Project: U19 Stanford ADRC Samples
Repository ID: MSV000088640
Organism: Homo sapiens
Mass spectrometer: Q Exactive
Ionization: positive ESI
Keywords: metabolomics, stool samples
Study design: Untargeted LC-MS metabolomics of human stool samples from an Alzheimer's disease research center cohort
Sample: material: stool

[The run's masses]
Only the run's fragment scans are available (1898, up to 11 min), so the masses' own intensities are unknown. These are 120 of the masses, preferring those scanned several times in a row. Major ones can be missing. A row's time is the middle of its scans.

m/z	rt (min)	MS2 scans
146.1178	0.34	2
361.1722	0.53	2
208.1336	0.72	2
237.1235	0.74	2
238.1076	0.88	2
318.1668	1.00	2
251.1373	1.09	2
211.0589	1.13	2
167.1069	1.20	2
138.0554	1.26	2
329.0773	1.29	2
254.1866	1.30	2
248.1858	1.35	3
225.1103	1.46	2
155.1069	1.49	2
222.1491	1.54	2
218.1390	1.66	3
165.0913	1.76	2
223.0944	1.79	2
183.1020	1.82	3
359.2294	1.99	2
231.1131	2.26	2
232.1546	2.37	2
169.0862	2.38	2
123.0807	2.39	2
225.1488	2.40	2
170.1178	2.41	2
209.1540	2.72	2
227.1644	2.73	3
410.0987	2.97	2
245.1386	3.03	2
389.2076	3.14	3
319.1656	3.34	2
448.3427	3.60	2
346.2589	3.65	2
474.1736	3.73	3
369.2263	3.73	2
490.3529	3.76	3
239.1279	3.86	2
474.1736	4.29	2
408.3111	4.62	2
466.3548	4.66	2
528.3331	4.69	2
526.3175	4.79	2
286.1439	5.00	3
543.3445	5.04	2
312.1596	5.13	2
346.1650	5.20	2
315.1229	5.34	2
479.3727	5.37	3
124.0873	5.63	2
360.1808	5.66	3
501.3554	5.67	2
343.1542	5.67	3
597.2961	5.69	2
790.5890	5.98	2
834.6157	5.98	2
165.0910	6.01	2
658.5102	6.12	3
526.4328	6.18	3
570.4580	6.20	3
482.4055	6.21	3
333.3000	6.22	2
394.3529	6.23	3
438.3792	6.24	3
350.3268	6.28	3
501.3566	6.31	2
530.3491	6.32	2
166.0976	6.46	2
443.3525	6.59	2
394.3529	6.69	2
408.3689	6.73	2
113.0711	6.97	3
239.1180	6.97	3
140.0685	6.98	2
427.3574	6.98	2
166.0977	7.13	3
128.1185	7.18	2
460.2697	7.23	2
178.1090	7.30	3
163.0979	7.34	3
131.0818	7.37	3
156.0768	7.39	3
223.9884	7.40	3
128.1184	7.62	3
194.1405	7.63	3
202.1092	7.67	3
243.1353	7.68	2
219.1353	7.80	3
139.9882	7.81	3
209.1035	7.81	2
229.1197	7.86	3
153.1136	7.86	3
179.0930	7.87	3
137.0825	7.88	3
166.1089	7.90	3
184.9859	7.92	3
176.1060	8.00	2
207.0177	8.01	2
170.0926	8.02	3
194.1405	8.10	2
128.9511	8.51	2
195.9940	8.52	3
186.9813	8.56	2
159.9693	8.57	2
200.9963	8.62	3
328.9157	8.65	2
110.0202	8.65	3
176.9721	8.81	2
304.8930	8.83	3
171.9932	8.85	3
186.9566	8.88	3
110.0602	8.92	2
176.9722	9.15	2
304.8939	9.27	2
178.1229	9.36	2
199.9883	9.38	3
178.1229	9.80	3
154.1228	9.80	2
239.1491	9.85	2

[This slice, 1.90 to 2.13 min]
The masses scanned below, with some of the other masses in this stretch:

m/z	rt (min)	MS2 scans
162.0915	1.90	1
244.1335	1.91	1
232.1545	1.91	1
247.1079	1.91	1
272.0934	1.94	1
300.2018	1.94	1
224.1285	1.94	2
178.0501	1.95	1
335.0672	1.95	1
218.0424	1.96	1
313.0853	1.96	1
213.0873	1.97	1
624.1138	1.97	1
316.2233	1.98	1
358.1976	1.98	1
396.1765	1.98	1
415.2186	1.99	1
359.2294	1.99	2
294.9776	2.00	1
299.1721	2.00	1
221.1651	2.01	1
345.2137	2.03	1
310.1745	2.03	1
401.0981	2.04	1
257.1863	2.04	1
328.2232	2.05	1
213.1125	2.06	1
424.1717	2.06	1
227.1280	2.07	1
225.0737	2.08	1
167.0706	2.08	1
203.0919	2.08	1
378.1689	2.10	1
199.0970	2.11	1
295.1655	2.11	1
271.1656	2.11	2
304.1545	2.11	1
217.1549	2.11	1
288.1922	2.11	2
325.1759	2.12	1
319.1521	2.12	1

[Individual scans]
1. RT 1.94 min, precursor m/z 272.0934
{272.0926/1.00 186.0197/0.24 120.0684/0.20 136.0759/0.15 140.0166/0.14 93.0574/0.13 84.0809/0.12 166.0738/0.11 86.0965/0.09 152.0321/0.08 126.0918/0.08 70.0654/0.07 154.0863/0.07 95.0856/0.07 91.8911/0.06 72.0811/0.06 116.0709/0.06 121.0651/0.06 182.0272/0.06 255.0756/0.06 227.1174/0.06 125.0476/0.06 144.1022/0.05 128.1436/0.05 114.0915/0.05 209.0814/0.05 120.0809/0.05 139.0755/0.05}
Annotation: C10H19NNaO4S+; most likely C10H19NO4S as [M+Na]+. No structure assigned. (p = 0.79). Class: Carboxylic acids and derivatives. Another ion of the same compound would help confirm this.
Fragment ions: 70.0654 C4H8N+ | 72.0811 C4H10N+ | 84.0809 C5H10N+ loss of C5H9NaO4S | 86.0965 C5H12N+ loss of C5H7NaO4S | 93.0574 C6H7N+• | 95.0856 C7H11+ loss of C3H8NNaO4S | 114.0915 C6H12NO+ loss of C4H7NaO3S | 116.0709 C5H10NO2+ loss of C5H9NaO2S | 120.0809 C8H10N+ | 121.0651 C8H9O+ | 125.0476 C6H7NO2+• | 126.0918 C7H12NO+ loss of C3H7NaO3S | 128.1436 C8H18N+ loss of C2HNaO4S | 136.0759 C8H10NO+ | 139.0755 C8H11O2+ | 140.0166 C6H6NOS+ | 144.1022 C7H14NO2+ loss of C3H5NaO2S | 152.0321 C5H7NNaO3+ loss of C5H12OS | 154.0863 C8H12NO2+ | 186.0197 C5H9NNaO3S+ loss of C5H10O | 272.0926 precursor

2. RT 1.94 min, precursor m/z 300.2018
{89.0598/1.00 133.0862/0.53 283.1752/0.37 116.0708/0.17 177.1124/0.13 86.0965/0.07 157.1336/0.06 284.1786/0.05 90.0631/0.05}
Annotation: [M+NH4]+ of C12H26O7: Hexaethylene glycol, OCCOCCOCCOCCOCCOCCO. (p = 0.98). Class: Organooxygen compounds.
Possible structures for C12H26O7 [M+NH4]+ (probability): Hexaethylene glycol, OCCOCCOCCOCCOCCOCCO 0.98 | none of these 0.02
Fragment ions: 89.0598 C4H9O2+ from *CCOCCO | 133.0862 C6H13O3+ from *CCOCCOCCO | 283.1752 C12H27O7+ loss of NH3

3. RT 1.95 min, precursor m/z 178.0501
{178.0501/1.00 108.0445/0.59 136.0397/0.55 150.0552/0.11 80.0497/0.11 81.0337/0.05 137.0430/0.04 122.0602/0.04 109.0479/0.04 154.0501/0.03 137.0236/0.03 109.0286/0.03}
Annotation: Composition C9H8NO3+; not identified further. (p = 1.00). Class: Benzene and substituted derivatives. Possibly formed in the source.
Fragment ions: 80.0497 C5H6N+ loss of C4H2O3 | 81.0337 C5H5O+ loss of C4H3NO2 | 108.0445 C6H6NO+ loss of C3H2O2 | 109.0286 C6H5O2+ loss of C3H3NO | 122.0602 C7H8NO+ loss of C2O2 | 136.0397 C7H6NO2+ loss of C2H2O | 137.0236 C7H5O3+ loss of C2H3N | 150.0552 C8H8NO2+ loss of CO | 178.0501 precursor

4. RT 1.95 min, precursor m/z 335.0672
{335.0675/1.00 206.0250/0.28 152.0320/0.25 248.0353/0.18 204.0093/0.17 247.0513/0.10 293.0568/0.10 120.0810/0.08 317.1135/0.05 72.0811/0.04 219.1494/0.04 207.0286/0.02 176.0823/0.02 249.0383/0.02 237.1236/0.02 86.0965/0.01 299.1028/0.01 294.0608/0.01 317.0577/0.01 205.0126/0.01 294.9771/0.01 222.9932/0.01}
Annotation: C13H16N2NaO5S+; most likely C13H16N2O5S as [M+Na]+. No structure assigned. (p = 0.98). Class: Carboxylic acids and derivatives.
Possible structures for C13H16N2O5S [M+Na]+ (probability): Acetaminophen mercapturate, CC(=O)Nc1ccc(O)c(SCC(NC(C)=O)C(=O)O)c1 0.48 | none of these 0.52
Fragment ions: 72.0811 C4H10N+ | 86.0965 C5H12N+ | 120.0810 C8H10N+ | 152.0320 C5H7NNaO3+ loss of C8H9NO2S | 204.0093 C8H7NNaO2S+ loss of C5H9NO3 | 206.0250 C8H9NNaO2S+ loss of C5H7NO3 | 247.0513 C10H12N2NaO2S+ loss of C3H4O3 | 248.0353 C10H11NNaO3S+ loss of C3H5NO2 | 293.0568 C11H14N2NaO4S+ loss of C2H2O | 317.0577 C13H14N2NaO4S+ loss of H2O | 335.0675 precursor

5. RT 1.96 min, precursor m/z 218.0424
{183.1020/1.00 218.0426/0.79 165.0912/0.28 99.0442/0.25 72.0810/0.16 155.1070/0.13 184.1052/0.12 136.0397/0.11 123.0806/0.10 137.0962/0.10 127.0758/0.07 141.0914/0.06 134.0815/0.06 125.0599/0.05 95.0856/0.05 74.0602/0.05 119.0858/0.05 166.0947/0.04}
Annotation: Composition C9H9NNaO4+; not identified further. Another ion of the same compound would help confirm this. Much of the strong signal is not assigned to this ion.

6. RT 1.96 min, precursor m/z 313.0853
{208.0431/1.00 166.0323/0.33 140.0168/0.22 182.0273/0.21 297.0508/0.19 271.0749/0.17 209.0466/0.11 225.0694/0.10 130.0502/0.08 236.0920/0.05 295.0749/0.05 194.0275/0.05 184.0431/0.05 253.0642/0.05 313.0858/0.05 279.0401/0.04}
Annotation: Comes out with scan 4, and together they fit one molecule, C13H16N2O5S, as [M+Na]+ there and [M+H]+ here. Likely Acetaminophen mercapturate, CC(=O)Nc1ccc(O)c(SCC(NC(C)=O)C(=O)O)c1 (C13H16N2O5S, [M+H]+). (p = 0.74). Class: Carboxylic acids and derivatives.
Possible structures for C13H16N2O5S [M+H]+ (probability): Acetaminophen mercapturate, CC(=O)Nc1ccc(O)c(SCC(NC(C)=O)C(=O)O)c1 0.74 | none of these 0.26
Fragment ions: 130.0502 C5H8NO3+ from *CC(NC(C)=O)C(=O)O | 140.0168 C6H6NOS+ loss of C7H11NO4 | 166.0323 C8H8NOS+ loss of C5H9NO4 | 182.0273 C8H8NO2S+ from *Sc1cc(NC(C)=O)ccc1O | 184.0431 C8H10NO2S+ from *Sc1cc(NC(C)=O)ccc1O | 194.0275 C9H8NO2S+ loss of C4H9NO3 | 208.0431 C10H10NO2S+ loss of C3H7NO3 | 225.0694 C10H13N2O2S+ loss of C3H4O3 | 236.0920 C12H14NO4+ loss of CH3NOS | 253.0642 C11H13N2O3S+ loss of C2H4O2 | 271.0749 C11H15N2O4S+ loss of C2H2O | 295.0749 C13H15N2O4S+ loss of H2O | 313.0858 precursor

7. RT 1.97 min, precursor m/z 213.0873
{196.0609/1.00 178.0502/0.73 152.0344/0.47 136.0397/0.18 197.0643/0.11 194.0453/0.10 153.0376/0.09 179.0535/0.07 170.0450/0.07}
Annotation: Likely N-Acetyl Mesalazine, CC(=O)Nc1ccc(O)c(C(=O)O)c1 (C9H9NO4, [M+NH4]+). (p = 0.84). Class: Benzene and substituted derivatives.
Possible structures for C9H9NO4 [M+NH4]+ (probability): N-Acetyl Mesalazine, CC(=O)Nc1ccc(O)c(C(=O)O)c1 0.84 | 5-acetyl-2-amino-4-hydroxybenzoic acid, CC(=O)c1cc(C(=O)O)c(N)cc1O 0.03 | none of these 0.13
Fragment ions: 136.0397 C7H6NO2+ loss of C2H7NO2 | 152.0344 C7H6NO3+ from *Nc1ccc(O)c(C(=O)O)c1 | 170.0450 C7H8NO4+ loss of C2H5N | 178.0502 C9H8NO3+ loss of H2O + NH3 | 196.0609 C9H10NO4+ loss of NH3

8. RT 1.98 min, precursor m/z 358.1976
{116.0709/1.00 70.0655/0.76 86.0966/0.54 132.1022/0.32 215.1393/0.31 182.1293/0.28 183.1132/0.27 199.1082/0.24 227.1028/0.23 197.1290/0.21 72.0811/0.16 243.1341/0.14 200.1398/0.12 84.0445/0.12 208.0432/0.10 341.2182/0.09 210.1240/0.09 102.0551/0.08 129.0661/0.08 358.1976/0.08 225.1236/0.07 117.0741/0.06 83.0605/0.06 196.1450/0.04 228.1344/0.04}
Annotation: C16H28N3O6+; most likely C16H27N3O6 as [M+H]+. No structure assigned. (p = 0.94). Class: Carboxylic acids and derivatives.
Possible structures for C16H27N3O6 [M+H]+ (probability): Glu-Ile-Pro, CCC(C)C(NC(=O)C(N)CCC(=O)O)C(=O)N1CCCC1C(=O)O 0.23 | Glu-Leu-Pro, CC(C)CC(NC(=O)C(N)CCC(=O)O)C(=O)N1CCCC1C(=O)O 0.11 | none of these 0.66
Fragment ions: 70.0655 C4H8N+ | 72.0811 C4H10N+ | 83.0605 C4H7N2+ | 84.0445 C4H6NO+ | 86.0966 C5H12N+ | 102.0551 C4H8NO2+ | 116.0709 C5H10NO2+ | 129.0661 C5H9N2O2+ | 132.1022 C6H14NO2+ | 182.1293 C9H16N3O+ loss of C7H12O5 | 183.1132 C9H15N2O2+ loss of C7H13NO4 | 196.1450 C10H18N3O+ loss of C6H10O5 | 197.1290 C10H17N2O2+ loss of C6H11NO4 | 199.1082 C9H15N2O3+ loss of C7H13NO3 | 200.1398 C9H18N3O2+ loss of C7H10O4 | 210.1240 C10H16N3O2+ loss of C6H12O4 | 215.1393 C10H19N2O3+ loss of C6H9NO3 | 225.1236 C11H17N2O3+ loss of C5H11NO3 | 227.1028 C10H15N2O4+ loss of C6H13NO2 | 228.1344 C10H18N3O3+ loss of C6H10O3 | 243.1341 C11H19N2O4+ loss of C5H9NO2 | 358.1976 precursor

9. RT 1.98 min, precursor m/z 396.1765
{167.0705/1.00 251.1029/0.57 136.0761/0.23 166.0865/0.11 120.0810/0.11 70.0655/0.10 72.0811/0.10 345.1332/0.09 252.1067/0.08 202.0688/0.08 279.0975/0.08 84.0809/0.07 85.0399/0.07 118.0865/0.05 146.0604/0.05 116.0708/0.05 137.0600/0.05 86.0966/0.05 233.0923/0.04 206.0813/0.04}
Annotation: C18H26N3O7+; most likely C18H25N3O7 as [M+H]+. No structure assigned. (p = 0.98).
Possible structures for C18H25N3O7 [M+H]+ (probability): Asp-Tyr-Val, CC(C)C(NC(=O)C(Cc1ccc(O)cc1)NC(=O)C(N)CC(=O)O)C(=O)O 0.49 | none of these 0.51
Fragment ions: 70.0655 C4H8N+ | 72.0811 C4H10N+ | 84.0809 C5H10N+ | 85.0399 C3H5N2O+ | 86.0966 C5H12N+ | 116.0708 C5H10NO2+ | 118.0865 C5H12NO2+ | 120.0810 C8H10N+ | 136.0761 C8H10NO+ | 137.0600 C8H9O2+ | 146.0604 C9H8NO+ | 166.0865 C9H12NO2+ | 167.0705 C9H11O3+ | 206.0813 C11H12NO3+ loss of C7H14N2O4 | 233.0923 C12H13N2O3+ loss of C6H13NO4 | 251.1029 C12H15N2O4+ loss of C6H11NO3 | 279.0975 C13H15N2O5+ loss of C5H11NO2

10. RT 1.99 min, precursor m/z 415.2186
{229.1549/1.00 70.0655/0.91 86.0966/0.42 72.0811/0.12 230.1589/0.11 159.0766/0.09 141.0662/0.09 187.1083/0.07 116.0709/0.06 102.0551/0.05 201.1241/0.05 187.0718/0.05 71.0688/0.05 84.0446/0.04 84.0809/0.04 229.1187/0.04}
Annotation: C18H31N4O7+; most likely C18H30N4O7 as [M+H]+. No structure assigned. (p = 0.98).
Fragment ions: 70.0655 C4H8N+ | 72.0811 C4H10N+ | 84.0446 C4H6NO+ | 84.0809 C5H10N+ | 86.0966 C5H12N+ | 102.0551 C4H8NO2+ | 116.0709 C5H10NO2+ | 141.0662 C6H9N2O2+ | 159.0766 C6H11N2O3+ | 187.0718 C7H11N2O4+ | 187.1083 C8H15N2O3+ | 201.1241 C9H17N2O3+ | 229.1187 C10H17N2O4+ loss of C8H14N2O3 | 229.1549 C11H21N2O3+ loss of C7H10N2O4

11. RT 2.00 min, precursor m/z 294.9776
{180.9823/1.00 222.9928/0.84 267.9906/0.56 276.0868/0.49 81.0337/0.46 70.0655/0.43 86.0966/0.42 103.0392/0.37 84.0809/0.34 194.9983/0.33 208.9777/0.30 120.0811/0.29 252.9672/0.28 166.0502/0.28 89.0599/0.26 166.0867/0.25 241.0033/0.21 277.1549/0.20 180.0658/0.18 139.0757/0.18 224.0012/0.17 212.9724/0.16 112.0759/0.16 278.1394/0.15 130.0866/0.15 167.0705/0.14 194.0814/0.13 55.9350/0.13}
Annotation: Precursor loses C2H2O to 252.9672, C3H2O3 to 208.9777. Fragments with one fitting formula: 89.0599 C4H9O2+, 86.0966 C5H12N+, 84.0809 C5H10N+, 81.0337 C5H5O+, 70.0655 C4H8N+. Often a marker: 89.0599 (polyethylene glycol unit), 86.0966 (leucine or isoleucine immonium), 84.0809 (lysine or pipecolate immonium); isomers are possible. No confident formula. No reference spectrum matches.

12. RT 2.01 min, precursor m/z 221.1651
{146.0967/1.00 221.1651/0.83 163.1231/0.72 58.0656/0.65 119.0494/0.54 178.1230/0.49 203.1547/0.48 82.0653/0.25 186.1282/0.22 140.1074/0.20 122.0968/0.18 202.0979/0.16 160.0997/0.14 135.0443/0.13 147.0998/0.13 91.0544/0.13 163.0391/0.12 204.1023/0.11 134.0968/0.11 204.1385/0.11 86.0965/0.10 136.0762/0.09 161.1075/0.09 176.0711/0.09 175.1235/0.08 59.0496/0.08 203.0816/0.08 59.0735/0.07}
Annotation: C13H21N2O+; most likely C13H20N2O as [M+H]+. No structure assigned. (p = 0.80).
Fragment ions: 58.0656 C3H8N+ loss of C10H13NO | 59.0496 C3H7O+ loss of C10H14N2 | 82.0653 C5H8N+ loss of C8H13NO | 86.0965 C5H12N+ loss of C8H9NO | 91.0544 C7H7+ loss of C6H14N2O | 119.0494 C8H7O+ loss of C5H14N2 | 122.0968 C8H12N+ loss of C5H9NO | 134.0968 C9H12N+ loss of C4H9NO | 136.0762 C8H10NO+ loss of C5H11N | 140.1074 C8H14NO+ loss of C5H7N | 146.0967 C10H12N+ loss of C3H9NO | 160.0997 C10H12N2+• | 161.1075 C10H13N2+ loss of C3H8O | 163.1231 C10H15N2+ loss of C3H6O | 175.1235 C11H15N2+ loss of C2H6O | 178.1230 C11H16NO+ loss of C2H5N | 186.1282 C13H16N+ loss of H2O + NH3 | 203.1547 C13H19N2+ loss of H2O | 204.1385 C13H18NO+ loss of NH3 | 221.1651 precursor

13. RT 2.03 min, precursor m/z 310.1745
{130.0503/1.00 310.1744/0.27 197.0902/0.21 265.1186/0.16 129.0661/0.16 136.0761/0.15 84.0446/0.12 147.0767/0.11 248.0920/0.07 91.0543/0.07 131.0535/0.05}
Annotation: C13H25N3NaO4+; most likely C13H25N3O4 as [M+Na]+. No structure assigned. This scan alone may not settle the call. (p = 0.89).
Possible structures for C13H25N3O4 [M+Na]+ (probability): Ile-Gly-Val, CCC(C)C(N)C(=O)NCC(=O)NC(C(=O)O)C(C)C 0.12 | none of these 0.88
Fragment ions: 84.0446 C4H6NO+ | 91.0543 C7H7+ | 129.0661 C5H9N2O2+ loss of C8H16NNaO2 | 130.0503 C5H8NO3+ loss of C8H17N2NaO | 136.0761 C8H10NO+ | 147.0767 C5H11N2O3+ loss of C8H14NNaO | 197.0902 C7H14N2NaO3+ loss of C6H11NO | 310.1744 precursor

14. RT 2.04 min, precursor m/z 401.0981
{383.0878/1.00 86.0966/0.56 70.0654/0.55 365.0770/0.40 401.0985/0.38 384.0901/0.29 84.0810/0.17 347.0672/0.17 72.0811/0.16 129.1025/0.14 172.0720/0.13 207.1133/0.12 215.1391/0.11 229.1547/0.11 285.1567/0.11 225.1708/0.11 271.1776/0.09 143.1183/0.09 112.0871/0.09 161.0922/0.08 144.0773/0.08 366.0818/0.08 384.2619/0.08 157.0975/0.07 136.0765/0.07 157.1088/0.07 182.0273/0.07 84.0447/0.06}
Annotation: Precursor loses H2O to 383.0878, 2 H2O to 365.0770, 3 H2O to 347.0672. Fragments with one fitting formula: 172.0720 C6H10N3O3+, 161.0922 C6H13N2O3+, 157.1088 C6H13N4O+, 157.0975 C7H13N2O2+, 144.0773 C5H10N3O2+, 143.1183 C7H15N2O+, 129.1025 C6H13N2O+, 112.0871 C5H10N3+, 86.0966 C5H12N+, 84.0810 C5H10N+, 84.0447 C4H6NO+, 72.0811 C4H10N+, 70.0654 C4H8N+. Often a marker: 86.0966 (leucine or isoleucine immonium), 84.0810 (lysine or pipecolate immonium), 70.0654 (proline immonium); isomers are possible. No confident formula. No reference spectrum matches.

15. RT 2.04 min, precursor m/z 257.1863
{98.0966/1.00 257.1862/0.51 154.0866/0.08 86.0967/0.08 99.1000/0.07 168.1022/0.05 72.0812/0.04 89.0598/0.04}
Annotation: C13H25N2O3+; most likely C13H24N2O3 as [M+H]+. No structure assigned. (p = 0.91). Class: Carboxylic acids and derivatives.
Fragment ions: 72.0812 C4H10N+ loss of C9H15NO3 | 86.0967 C5H12N+ loss of C8H13NO3 | 98.0966 C6H12N+ loss of C7H13NO3 | 154.0866 C8H12NO2+ loss of C5H13NO | 168.1022 C9H14NO2+ loss of C4H11NO | 257.1862 precursor

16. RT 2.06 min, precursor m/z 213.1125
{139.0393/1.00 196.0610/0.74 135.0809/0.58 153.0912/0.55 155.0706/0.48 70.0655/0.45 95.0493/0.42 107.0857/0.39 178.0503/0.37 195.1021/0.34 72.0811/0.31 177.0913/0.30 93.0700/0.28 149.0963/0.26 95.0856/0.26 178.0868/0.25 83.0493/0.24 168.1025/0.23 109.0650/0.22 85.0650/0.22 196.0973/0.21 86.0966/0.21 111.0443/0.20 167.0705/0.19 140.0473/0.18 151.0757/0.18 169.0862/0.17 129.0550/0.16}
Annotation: Precursor loses H2O to 195.1021, 2 H2O to 177.0913, C2H4O2 to 153.0912, CH2O2 + H2O to 149.0963. Fragments with one fitting formula: 168.1025 C9H14NO2+, 155.0706 C8H11O3+, 151.0757 C9H11O2+, 149.0963 C10H13O+, 139.0393 C7H7O3+, 135.0809 C9H11O+, 129.0550 C6H9O3+, 111.0443 C6H7O2+, 109.0650 C7H9O+, 107.0857 C8H11+, 95.0856 C7H11+, 95.0493 C6H7O+, 93.0700 C7H9+, 85.0650 C5H9O+, 83.0493 C5H7O+, 72.0811 C4H10N+, 70.0655 C4H8N+. Often a marker: 70.0655 (proline immonium); isomers are possible. No confident formula. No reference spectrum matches.

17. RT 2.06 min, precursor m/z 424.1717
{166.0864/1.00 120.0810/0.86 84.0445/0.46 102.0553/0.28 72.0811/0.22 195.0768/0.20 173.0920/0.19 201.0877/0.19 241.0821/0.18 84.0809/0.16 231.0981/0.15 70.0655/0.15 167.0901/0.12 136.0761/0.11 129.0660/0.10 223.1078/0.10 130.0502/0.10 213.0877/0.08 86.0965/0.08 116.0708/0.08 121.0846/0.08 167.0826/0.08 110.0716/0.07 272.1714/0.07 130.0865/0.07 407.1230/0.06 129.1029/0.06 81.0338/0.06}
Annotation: [M+H]+ of C19H25N3O8; a weak lead is Glu-Glu-Phe, NC(CCC(=O)O)C(=O)NC(CCC(=O)O)C(=O)NC(Cc1ccccc1)C(=O)O or something close to it. (p = 0.63). Class: Polypeptides.
Fragment ions: 70.0655 C4H8N+ | 72.0811 C4H10N+ | 81.0338 C5H5O+ | 84.0445 C4H6NO+ | 84.0809 C5H10N+ | 86.0965 C5H12N+ | 102.0553 C4H8NO2+ | 110.0716 C5H8N3+ | 116.0708 C5H10NO2+ | 120.0810 C8H10N+ | 129.0660 C5H9N2O2+ | 129.1029 C6H13N2O+ | 130.0502 C5H8NO3+ | 130.0865 C6H12NO2+ | 136.0761 C8H10NO+ | 166.0864 C9H12NO2+ | 167.0826 C8H11N2O2+ | 173.0920 C7H13N2O3+ | 195.0768 C9H11N2O3+ | 201.0877 C8H13N2O4+ | 213.0877 C9H13N2O4+ | 223.1078 C11H15N2O3+ | 231.0981 C9H15N2O5+ loss of C10H11NO3 | 241.0821 C10H13N2O5+ loss of C9H13NO3

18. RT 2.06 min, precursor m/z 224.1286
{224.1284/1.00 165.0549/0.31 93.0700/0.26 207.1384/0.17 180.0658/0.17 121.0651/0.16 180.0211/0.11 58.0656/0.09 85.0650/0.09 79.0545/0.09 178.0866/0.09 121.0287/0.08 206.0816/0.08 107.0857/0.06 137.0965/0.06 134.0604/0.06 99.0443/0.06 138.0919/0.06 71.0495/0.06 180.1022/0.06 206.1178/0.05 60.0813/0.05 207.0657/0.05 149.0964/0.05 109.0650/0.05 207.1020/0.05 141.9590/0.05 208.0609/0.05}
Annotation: Composition C12H18NO3+; not identified further. (p = 0.98).
Fragment ions: 58.0656 C3H8N+ loss of C9H10O3 | 60.0813 C3H10N+ loss of C9H8O3 | 71.0495 C4H7O+ loss of C8H11NO2 | 79.0545 C6H7+ loss of C6H11NO3 | 85.0650 C5H9O+ loss of C7H9NO2 | 93.0700 C7H9+ loss of C5H9NO3 | 99.0443 C5H7O2+ loss of C7H11NO | 107.0857 C8H11+ loss of C4H7NO3 | 109.0650 C7H9O+ loss of C5H9NO2 | 121.0287 C7H5O2+ loss of C5H13NO | 121.0651 C8H9O+ loss of C4H9NO2 | 134.0604 C8H8NO+ loss of C4H10O2 | 137.0965 C9H13O+ loss of C3H5NO2 | 138.0919 C8H12NO+ loss of C4H6O2 | 149.0964 C10H13O+ loss of C2H5NO2 | 165.0549 C9H9O3+ loss of C3H9N | 178.0866 C10H12NO2+ loss of C2H6O | 180.0658 C9H10NO3+ loss of C3H8 | 180.1022 C10H14NO2+ loss of C2H4O | 206.1178 C12H16NO2+ loss of H2O | 207.1020 C12H15O3+ loss of NH3 | 224.1284 precursor

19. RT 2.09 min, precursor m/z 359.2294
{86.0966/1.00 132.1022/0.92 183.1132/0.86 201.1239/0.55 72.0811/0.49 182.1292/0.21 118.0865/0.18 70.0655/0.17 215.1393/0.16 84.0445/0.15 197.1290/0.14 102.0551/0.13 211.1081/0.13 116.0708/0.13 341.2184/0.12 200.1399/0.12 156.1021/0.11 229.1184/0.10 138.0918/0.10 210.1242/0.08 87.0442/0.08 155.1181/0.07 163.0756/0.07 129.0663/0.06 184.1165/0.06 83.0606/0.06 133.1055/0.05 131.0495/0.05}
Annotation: [M+H]+ of C16H30N4O5; a weak lead is Gln-Val-Leu, CC(C)CC(NC(=O)C(NC(=O)C(N)CCC(N)=O)C(C)C)C(=O)O or something close to it. (p = 0.51).
Possible structures for C16H30N4O5 [M+H]+ (probability): Gln-Val-Leu, CC(C)CC(NC(=O)C(NC(=O)C(N)CCC(N)=O)C(C)C)C(=O)O 0.33 | Gln-Val-Ile, CCC(C)C(NC(=O)C(NC(=O)C(N)CCC(N)=O)C(C)C)C(=O)O 0.12 | none of these 0.55
Fragment ions: 70.0655 C4H8N+ | 72.0811 C4H10N+ | 83.0606 C4H7N2+ | 84.0445 C4H6NO+ | 86.0966 C5H12N+ | 87.0442 C4H7O2+ | 102.0551 C4H8NO2+ | 116.0708 C5H10NO2+ | 118.0865 C5H12NO2+ | 129.0663 C5H9N2O2+ | 131.0495 C9H7O+ | 132.1022 C6H14NO2+ | 138.0918 C8H12NO+ | 155.1181 C8H15N2O+ | 156.1021 C8H14NO2+ | 163.0756 C10H11O2+ | 182.1292 C9H16N3O+ loss of C7H15NO4 | 183.1132 C9H15N2O2+ loss of C7H16N2O3 | 197.1290 C10H17N2O2+ loss of C6H14N2O3 | 200.1399 C9H18N3O2+ loss of C7H13NO3 | 201.1239 C9H17N2O3+ loss of C7H14N2O2 | 210.1242 C10H16N3O2+ loss of C6H15NO3 | 211.1081 C10H15N2O3+ loss of C6H16N2O2 | 215.1393 C10H19N2O3+ loss of C6H12N2O2 | 229.1184 C10H17N2O4+ loss of C6H14N2O | 341.2184 C16H29N4O4+ loss of H2O

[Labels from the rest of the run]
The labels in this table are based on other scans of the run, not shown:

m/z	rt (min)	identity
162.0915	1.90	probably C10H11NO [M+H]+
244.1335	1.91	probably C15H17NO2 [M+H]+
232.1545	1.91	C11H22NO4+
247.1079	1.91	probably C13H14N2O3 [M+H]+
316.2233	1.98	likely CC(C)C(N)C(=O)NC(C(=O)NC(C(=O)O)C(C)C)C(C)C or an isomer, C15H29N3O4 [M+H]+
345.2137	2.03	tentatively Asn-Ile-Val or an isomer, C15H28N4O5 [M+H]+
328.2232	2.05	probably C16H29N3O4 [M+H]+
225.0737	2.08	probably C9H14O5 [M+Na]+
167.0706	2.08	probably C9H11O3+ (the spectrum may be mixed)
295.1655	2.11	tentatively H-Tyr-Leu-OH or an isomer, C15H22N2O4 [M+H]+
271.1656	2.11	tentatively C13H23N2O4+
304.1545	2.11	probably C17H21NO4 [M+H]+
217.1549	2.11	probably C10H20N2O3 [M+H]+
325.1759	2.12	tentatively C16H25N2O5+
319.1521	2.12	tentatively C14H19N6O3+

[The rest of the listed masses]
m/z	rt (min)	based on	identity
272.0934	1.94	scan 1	probably C10H19NO4S [M+Na]+
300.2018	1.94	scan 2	Hexaethylene glycol, C12H26O7 [M+NH4]+, usually a lab contaminant
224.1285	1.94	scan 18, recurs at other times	C12H18NO3+ (perhaps background, or a peak's tail)
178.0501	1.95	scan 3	C9H8NO3+
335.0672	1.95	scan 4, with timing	probably [M+Na]+ of the molecule that gives 313.0853 (likely Acetaminophen mercapturate)
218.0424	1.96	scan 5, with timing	probably [M+Na]+ of the molecule that gives 213.0873 (likely N-Acetyl Mesalazine)
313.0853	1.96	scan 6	likely Acetaminophen mercapturate, C13H16N2O5S [M+H]+
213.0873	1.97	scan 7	likely N-Acetyl Mesalazine, C9H9NO4 [M+NH4]+
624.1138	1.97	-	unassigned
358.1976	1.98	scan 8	probably C16H27N3O6 [M+H]+
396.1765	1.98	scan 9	probably C18H25N3O7 [M+H]+
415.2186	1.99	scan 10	probably C18H30N4O7 [M+H]+
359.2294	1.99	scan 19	tentatively Gln-Val-Leu or an isomer, C16H30N4O5 [M+H]+
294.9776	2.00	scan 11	unassigned
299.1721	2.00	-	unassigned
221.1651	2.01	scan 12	probably C13H20N2O [M+H]+
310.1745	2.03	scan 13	probably C13H25N3O4 [M+Na]+
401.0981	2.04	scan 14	unassigned
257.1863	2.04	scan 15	probably C13H24N2O3 [M+H]+
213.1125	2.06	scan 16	unassigned
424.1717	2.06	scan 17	tentatively Glu-Glu-Phe or an isomer, C19H25N3O8 [M+H]+
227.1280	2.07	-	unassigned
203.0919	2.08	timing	probably [M+H]+ of the molecule that gives 225.0737 (C9H14O5)
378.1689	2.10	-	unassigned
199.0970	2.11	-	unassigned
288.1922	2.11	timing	probably [M+H]+ of the molecule that gives 310.1745 (C13H25N3O4)

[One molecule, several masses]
- At 1.96 min, 2 masses probably come from one molecule, likely Acetaminophen mercapturate (C13H16N2O5S): 313.0853 [M+H]+ and 335.0672 [M+Na]+.
- At 1.97 min, 2 masses probably come from one molecule, likely N-Acetyl Mesalazine (C9H9NO4): 213.0873 [M+NH4]+ and 218.0424 [M+Na]+.
- At 2.03 min, 2 masses probably come from one molecule, C13H25N3O4: 310.1745 [M+Na]+ and 288.1922 [M+H]+.
- At 2.08 min, 2 masses probably come from one molecule, C9H14O5: 225.0737 [M+Na]+ and 203.0919 [M+H]+.